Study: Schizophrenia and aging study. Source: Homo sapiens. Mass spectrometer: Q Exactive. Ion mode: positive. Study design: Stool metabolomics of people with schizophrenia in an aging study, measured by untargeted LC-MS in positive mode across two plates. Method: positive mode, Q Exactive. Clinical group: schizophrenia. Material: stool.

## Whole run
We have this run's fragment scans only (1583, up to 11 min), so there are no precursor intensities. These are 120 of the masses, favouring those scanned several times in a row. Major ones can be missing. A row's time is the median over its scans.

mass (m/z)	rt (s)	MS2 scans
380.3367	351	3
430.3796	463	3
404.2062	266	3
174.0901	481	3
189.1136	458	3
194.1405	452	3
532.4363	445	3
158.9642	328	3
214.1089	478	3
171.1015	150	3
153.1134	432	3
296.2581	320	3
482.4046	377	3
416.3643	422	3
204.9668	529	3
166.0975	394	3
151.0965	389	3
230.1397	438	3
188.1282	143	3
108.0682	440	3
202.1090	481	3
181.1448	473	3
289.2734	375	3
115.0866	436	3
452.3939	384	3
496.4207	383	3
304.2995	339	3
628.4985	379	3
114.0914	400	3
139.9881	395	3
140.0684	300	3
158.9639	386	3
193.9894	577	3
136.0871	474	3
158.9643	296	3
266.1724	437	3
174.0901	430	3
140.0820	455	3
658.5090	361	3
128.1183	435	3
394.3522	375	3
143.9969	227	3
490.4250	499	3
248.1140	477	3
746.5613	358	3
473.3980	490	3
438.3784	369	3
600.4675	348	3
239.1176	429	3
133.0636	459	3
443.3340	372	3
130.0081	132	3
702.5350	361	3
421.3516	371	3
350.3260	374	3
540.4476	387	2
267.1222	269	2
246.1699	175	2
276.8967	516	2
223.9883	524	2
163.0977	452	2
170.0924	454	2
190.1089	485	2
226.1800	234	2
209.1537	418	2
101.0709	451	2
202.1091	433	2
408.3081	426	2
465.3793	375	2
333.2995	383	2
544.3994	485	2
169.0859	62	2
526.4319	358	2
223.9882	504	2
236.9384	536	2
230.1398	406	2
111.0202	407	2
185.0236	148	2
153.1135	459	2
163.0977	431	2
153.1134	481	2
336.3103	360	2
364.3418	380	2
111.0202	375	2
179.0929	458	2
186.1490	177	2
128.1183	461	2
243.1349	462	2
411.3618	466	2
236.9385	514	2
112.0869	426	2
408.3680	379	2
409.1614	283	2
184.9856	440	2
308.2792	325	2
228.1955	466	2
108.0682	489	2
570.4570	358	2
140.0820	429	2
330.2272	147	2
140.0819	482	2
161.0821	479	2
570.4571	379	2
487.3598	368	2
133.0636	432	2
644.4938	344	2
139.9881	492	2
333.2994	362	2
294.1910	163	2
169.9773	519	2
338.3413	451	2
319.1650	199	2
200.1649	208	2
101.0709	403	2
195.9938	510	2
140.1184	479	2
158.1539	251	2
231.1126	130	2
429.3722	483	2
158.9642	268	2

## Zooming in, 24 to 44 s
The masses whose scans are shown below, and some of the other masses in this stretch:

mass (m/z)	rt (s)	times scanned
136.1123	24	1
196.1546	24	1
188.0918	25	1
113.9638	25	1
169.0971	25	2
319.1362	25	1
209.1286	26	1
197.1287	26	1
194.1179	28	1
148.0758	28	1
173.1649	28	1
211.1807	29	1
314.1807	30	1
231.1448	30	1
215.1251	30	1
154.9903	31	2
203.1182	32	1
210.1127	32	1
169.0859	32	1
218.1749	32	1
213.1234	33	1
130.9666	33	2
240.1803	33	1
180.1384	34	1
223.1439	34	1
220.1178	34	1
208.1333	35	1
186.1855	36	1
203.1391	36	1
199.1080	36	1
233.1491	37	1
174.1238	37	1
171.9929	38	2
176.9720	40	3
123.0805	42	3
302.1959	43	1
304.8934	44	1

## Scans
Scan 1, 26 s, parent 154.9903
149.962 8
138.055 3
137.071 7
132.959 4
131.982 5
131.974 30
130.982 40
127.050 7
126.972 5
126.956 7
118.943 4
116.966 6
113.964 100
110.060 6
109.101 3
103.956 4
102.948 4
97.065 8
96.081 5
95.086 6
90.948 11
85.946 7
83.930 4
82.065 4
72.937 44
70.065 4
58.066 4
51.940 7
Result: Likely inorganic or metal-containing ion.

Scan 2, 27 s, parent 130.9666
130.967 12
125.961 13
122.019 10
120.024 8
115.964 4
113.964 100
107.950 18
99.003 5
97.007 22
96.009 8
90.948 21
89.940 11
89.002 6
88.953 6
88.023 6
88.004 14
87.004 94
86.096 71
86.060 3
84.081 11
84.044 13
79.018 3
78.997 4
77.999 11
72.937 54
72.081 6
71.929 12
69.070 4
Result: Reads as iron adduct ion (FeC2H5NO2+). This scan alone may not settle the call.

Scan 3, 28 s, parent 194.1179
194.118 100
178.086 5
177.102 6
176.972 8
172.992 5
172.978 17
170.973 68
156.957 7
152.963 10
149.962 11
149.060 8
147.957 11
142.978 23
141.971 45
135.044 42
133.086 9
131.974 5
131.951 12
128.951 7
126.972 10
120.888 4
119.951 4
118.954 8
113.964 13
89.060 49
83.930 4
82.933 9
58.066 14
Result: Ion formula probably C11H16NO2+. This scan alone may not settle the call.

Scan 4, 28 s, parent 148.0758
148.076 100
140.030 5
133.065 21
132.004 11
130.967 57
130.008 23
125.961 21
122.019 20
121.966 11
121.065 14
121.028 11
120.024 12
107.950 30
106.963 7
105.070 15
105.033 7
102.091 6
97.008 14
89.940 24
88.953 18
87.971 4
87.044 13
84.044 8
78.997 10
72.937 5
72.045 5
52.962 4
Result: Ion formula probably C9H10NO+. Much of the strong signal is not assigned to this ion.

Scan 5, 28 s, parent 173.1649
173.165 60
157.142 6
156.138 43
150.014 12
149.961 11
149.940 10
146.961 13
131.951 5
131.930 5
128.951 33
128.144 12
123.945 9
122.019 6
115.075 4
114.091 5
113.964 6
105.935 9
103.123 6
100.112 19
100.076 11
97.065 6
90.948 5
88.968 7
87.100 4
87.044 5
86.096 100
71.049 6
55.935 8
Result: Likely formula C9H20N2O ([M+H]+, ion C9H21N2O+). This scan alone may not settle the call.
Fragment ions:
- 173.165 C9H21N2O+ precursor
- 156.138 C9H18NO+ (NH3 lost)
- 128.144 C8H18N+ (CH3NO lost)
- 114.091 C6H12NO+ (C3H9N lost)
- 103.123 C5H15N2+ (C4H6O lost)
- 100.112 C6H14N+ (C3H7NO lost)
- 100.076 C5H10NO+ (C4H11N lost)
- 86.096 C5H12N+ (C4H9NO lost)
- 71.049 C4H7O+ (C5H14N2 lost)

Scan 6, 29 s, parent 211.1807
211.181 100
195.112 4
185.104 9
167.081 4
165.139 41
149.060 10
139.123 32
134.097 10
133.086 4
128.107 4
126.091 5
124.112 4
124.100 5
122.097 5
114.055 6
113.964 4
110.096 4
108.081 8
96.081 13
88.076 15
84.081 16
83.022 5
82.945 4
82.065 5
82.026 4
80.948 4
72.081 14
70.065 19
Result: Mass differences fit C2H6O to 165.139. Ranked ion formulas (unconfirmed): C12H23N2O+ 0.56. Under C12H23N2O+: assigned product ions: 165.139 C10H17N2+, 139.123 C8H15N2+, 134.097 C9H12N+, 128.107 C7H14NO+, 126.091 C7H12NO+, 124.112 C8H14N+, 122.097 C8H12N+, 110.096 C7H12N+, 108.081 C7H10N+, 96.081 C6H10N+, 88.076 C4H10NO+, 84.081 C5H10N+, 82.065 C5H8N+, 72.081 C4H10N+, 70.065 C4H8N+.

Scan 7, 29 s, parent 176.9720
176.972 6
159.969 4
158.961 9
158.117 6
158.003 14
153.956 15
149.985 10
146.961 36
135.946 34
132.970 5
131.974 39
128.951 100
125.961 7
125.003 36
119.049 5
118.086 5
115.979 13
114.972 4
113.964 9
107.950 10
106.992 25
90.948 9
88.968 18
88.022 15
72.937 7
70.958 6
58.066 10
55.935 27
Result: Likely inorganic or metal-containing ion.

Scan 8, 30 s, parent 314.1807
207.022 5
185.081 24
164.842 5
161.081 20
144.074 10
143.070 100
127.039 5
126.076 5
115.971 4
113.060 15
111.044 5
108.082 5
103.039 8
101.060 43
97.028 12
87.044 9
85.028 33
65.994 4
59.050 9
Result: Likely formula C12H24O8 ([M+NH4]+, ion C12H28NO8+).
Fragment ions:
- 185.081 C9H13O4+
- 161.081 C7H13O4+
- 143.070 C7H11O3+
- 127.039 C6H7O3+
- 113.060 C6H9O2+
- 111.044 C6H7O2+
- 103.039 C4H7O3+
- 101.060 C5H9O2+
- 97.028 C5H5O2+
- 87.044 C4H7O2+
- 85.028 C4H5O2+
- 59.050 C3H7O+

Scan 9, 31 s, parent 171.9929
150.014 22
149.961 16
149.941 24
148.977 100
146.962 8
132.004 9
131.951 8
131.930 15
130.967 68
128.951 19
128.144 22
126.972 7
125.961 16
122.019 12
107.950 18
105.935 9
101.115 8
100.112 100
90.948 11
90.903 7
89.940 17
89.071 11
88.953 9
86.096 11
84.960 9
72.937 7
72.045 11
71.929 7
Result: Likely inorganic or metal-containing ion.

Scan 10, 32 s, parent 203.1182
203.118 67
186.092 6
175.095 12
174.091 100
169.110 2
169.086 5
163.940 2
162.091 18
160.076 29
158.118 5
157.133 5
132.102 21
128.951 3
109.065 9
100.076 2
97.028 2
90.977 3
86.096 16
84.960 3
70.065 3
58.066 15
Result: Ion formula probably C12H15N2O+. This scan alone may not settle the call.
Fragment ions:
- 203.118 C12H15N2O+ precursor
- 186.092 C12H12NO+ (NH3 lost)
- 174.091 C11H12NO+ (CH3N lost)
- 162.091 C10H12NO+ (C2H3N lost)
- 160.076 C10H10NO+ (C2H5N lost)
- 109.065 C7H9O+ (C5H6N2 lost)
- 58.066 C3H8N+ (C9H7NO lost)

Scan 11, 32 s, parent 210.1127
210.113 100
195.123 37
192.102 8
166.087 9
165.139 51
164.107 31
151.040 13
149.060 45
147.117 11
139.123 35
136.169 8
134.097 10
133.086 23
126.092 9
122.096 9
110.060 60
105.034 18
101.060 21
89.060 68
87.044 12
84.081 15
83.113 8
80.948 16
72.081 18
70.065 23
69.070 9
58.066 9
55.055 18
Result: Ion formula probably C11H16NO3+.
Fragment ions:
- 210.113 C11H16NO3+ precursor
- 192.102 C11H14NO2+ (H2O lost)
- 166.087 C9H12NO2+ (C2H4O lost)
- 164.107 C10H14NO+ (CH2O2 lost)
- 151.040 C8H7O3+ (C3H9N lost)
- 149.060 C9H9O2+ (C2H7NO lost)
- 134.097 C9H12N+ (C2H4O3 lost)
- 126.092 C7H12NO+ (C4H4O2 lost)
- 122.096 C8H12N+ (C3H4O3 lost)
- 110.060 C6H8NO+ (C5H8O2 lost)
- 105.034 C7H5O+ (C4H11NO2 lost)
- 101.060 C5H9O2+ (C6H7NO lost)
- 87.044 C4H7O2+ (C7H9NO lost)
- 84.081 C5H10N+ (C6H6O3 lost)
- 72.081 C4H10N+ (C7H6O3 lost)
- 70.065 C4H8N+ (C7H8O3 lost)
- 69.070 C5H9+ (C6H7NO3 lost)
- 58.066 C3H8N+ (C8H8O3 lost)
- 55.055 C4H7+ (C7H9NO3 lost)

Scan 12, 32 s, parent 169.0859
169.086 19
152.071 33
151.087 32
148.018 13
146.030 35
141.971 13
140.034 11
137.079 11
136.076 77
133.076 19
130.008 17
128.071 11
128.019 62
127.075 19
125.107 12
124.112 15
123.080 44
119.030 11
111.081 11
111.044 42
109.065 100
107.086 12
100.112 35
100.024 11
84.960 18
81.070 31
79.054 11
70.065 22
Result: Mass differences fit C2H2O to 127.075, CH2O2 to 123.080, C2H4O2 to 109.065. Fragments with one fitting formula: 128.071 C6H10NO2+, 127.075 C7H11O2+, 123.080 C8H11O+, 111.081 C7H11O+, 111.044 C6H7O2+, 109.065 C7H9O+, 107.086 C8H11+, 81.070 C6H9+, 79.054 C6H7+.

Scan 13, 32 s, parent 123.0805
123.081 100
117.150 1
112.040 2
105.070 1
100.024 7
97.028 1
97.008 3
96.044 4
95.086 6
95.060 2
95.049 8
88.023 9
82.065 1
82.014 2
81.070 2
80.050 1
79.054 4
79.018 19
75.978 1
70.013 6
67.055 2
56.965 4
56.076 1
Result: Likely formula C8H10O ([M+H]+, ion C8H11O+).

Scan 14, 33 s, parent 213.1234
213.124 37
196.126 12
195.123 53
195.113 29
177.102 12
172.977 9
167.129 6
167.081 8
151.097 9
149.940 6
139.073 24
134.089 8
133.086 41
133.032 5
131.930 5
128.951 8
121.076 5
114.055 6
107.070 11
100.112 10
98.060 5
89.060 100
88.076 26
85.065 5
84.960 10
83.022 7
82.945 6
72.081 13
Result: Ion formula probably C10H17N2O3+. This scan alone may not settle the call.
Fragment ions:
- 213.124 C10H17N2O3+ precursor
- 195.113 C10H15N2O2+ (H2O lost)
- 177.102 C10H13N2O+ (2 H2O lost)
- 167.081 C8H11N2O2+ (C2H6O lost)
- 133.086 C6H13O3+ (C4H4N2 lost)
- 121.076 C7H9N2+ (C3H8O3 lost)
- 114.055 C5H8NO2+ (C5H9NO lost)
- 107.070 C4H11O3+ (C6H6N2 lost)
- 100.112 C6H14N+ (C4H3NO3 lost)
- 98.060 C5H8NO+ (C5H9NO2 lost)
- 89.060 C4H9O2+ (C6H8N2O lost)
- 88.076 C4H10NO+ (C6H7NO2 lost)
- 85.065 C5H9O+ (C5H8N2O2 lost)
- 72.081 C4H10N+ (C6H7NO3 lost)

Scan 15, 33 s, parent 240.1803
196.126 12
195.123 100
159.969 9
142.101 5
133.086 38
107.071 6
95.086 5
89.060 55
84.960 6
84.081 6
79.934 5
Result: [M+NH4]+ of C10H22O5, probably 3,6,9,12-Tetraoxatetradecan-1-ol, CCOCCOCCOCCOCCO. Likely class: Organooxygen compounds.
Fragment ions:
- 195.123 C8H19O5+ (C2H7N lost)
- 107.071 C4H11O3+ from *OCCOCCO
- 95.086 C7H11+
- 89.060 C4H9O2+
Candidates for C10H22O5 [M+NH4]+, with the chance of each:
- 3,6,9,12-Tetraoxatetradecan-1-ol, CCOCCOCCOCCOCCO, p=0.72
- none of these, p=0.28

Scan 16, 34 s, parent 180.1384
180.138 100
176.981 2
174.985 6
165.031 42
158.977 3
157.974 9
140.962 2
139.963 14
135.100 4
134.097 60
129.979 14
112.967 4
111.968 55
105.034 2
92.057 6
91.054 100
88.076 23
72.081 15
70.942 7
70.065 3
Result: Ion formula probably C11H18NO+. Likely class: Benzene and substituted derivatives.
Fragment ions:
- 180.138 C11H18NO+ precursor
- 134.097 C9H12N+ (C2H6O lost)
- 91.054 C7H7+ (C4H11NO lost)
- 88.076 C4H10NO+ (C7H8 lost)
- 72.081 C4H10N+ (C7H8O lost)

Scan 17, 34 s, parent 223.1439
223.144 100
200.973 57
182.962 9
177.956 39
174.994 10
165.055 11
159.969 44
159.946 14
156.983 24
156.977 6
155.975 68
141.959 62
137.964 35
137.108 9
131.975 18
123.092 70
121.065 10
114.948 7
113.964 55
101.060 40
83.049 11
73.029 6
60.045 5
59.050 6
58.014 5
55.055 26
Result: Ion formula probably C12H19N2O2+. This scan alone may not settle the call. Much of the strong signal is not assigned to this ion.

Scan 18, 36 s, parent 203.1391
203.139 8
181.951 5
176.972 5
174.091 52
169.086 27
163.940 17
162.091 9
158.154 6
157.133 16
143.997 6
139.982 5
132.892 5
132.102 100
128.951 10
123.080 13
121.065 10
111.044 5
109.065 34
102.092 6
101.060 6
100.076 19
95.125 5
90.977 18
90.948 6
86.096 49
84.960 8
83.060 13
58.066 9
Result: Likely formula C9H18N2O3 ([M+H]+, ion C9H19N2O3+). Likely class: Carboxylic acids and derivatives.
Fragment ions:
- 203.139 C9H19N2O3+ precursor
- 157.133 C8H17N2O+ (CH2O2 lost)
- 132.102 C6H14NO2+ (C3H5NO lost)
- 123.080 C8H11O+
- 121.065 C8H9O+
- 111.044 C6H7O2+
- 109.065 C7H9O+
- 102.092 C5H12NO+ (C4H7NO2 lost)
- 101.060 C5H9O2+ (C4H10N2O lost)
- 100.076 C5H10NO+ (C4H9NO2 lost)
- 86.096 C5H12N+ (C4H7NO3 lost)
- 83.060 C4H7N2+ (C5H12O3 lost)
- 58.066 C3H8N+ (C6H11NO3 lost)
Candidates for C9H18N2O3 [M+H]+, with the chance of each:
- Ala-Leu, CC(C)CC(NC(=O)C(C)N)C(=O)O, p=0.26
- Ala-Ile, CCC(C)C(NC(=O)C(C)N)C(=O)O, p=0.13
- none of these, p=0.61

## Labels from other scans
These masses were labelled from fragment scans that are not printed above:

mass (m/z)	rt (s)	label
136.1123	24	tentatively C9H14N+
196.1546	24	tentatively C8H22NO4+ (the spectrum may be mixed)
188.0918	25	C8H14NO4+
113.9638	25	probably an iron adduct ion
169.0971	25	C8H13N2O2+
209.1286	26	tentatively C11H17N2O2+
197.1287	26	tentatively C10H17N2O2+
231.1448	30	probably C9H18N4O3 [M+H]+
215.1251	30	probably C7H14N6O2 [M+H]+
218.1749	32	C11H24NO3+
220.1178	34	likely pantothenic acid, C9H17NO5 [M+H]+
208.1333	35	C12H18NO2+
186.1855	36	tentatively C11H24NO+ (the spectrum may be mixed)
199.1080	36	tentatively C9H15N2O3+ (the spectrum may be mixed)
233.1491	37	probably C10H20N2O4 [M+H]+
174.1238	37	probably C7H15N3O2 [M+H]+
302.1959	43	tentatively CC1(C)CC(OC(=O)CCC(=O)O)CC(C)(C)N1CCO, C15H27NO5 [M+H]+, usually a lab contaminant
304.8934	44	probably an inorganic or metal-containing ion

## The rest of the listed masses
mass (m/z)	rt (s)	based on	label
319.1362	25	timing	probably [M+Na]+ of the molecule that gives 314.1807 (C12H24O8)
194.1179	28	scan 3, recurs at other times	tentatively C11H16NO2+ (perhaps background, or a peak's tail)
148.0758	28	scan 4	tentatively C9H10NO+ (the spectrum may be mixed)
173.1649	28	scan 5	probably C9H20N2O [M+H]+
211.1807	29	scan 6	no label
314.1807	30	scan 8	probably C12H24O8 [M+NH4]+
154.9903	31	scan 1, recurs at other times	probably an inorganic or metal-containing ion (perhaps background, or a peak's tail)
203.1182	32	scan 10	tentatively C12H15N2O+
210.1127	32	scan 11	tentatively C11H16NO3+
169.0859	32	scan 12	no label
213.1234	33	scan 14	tentatively C10H17N2O3+
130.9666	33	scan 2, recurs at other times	probably an iron adduct ion (perhaps background, or a peak's tail)
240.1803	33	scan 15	likely 3,6,9,12-Tetraoxatetradecan-1-ol, C10H22O5 [M+NH4]+, usually a lab contaminant
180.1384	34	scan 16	tentatively C11H18NO+
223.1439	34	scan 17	tentatively C12H19N2O2+ (the spectrum may be mixed)
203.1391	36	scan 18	probably C9H18N2O3 [M+H]+
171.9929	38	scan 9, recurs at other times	probably an inorganic or metal-containing ion (perhaps background, or a peak's tail)
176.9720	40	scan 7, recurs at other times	probably an inorganic or metal-containing ion (perhaps background, or a peak's tail)
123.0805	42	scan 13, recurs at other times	probably C8H10O [M+H]+ (perhaps background, or a peak's tail)

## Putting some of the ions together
- At 30 s, 2 masses probably come from one molecule, C12H24O8: 314.1807 [M+NH4]+ and 319.1362 [M+Na]+.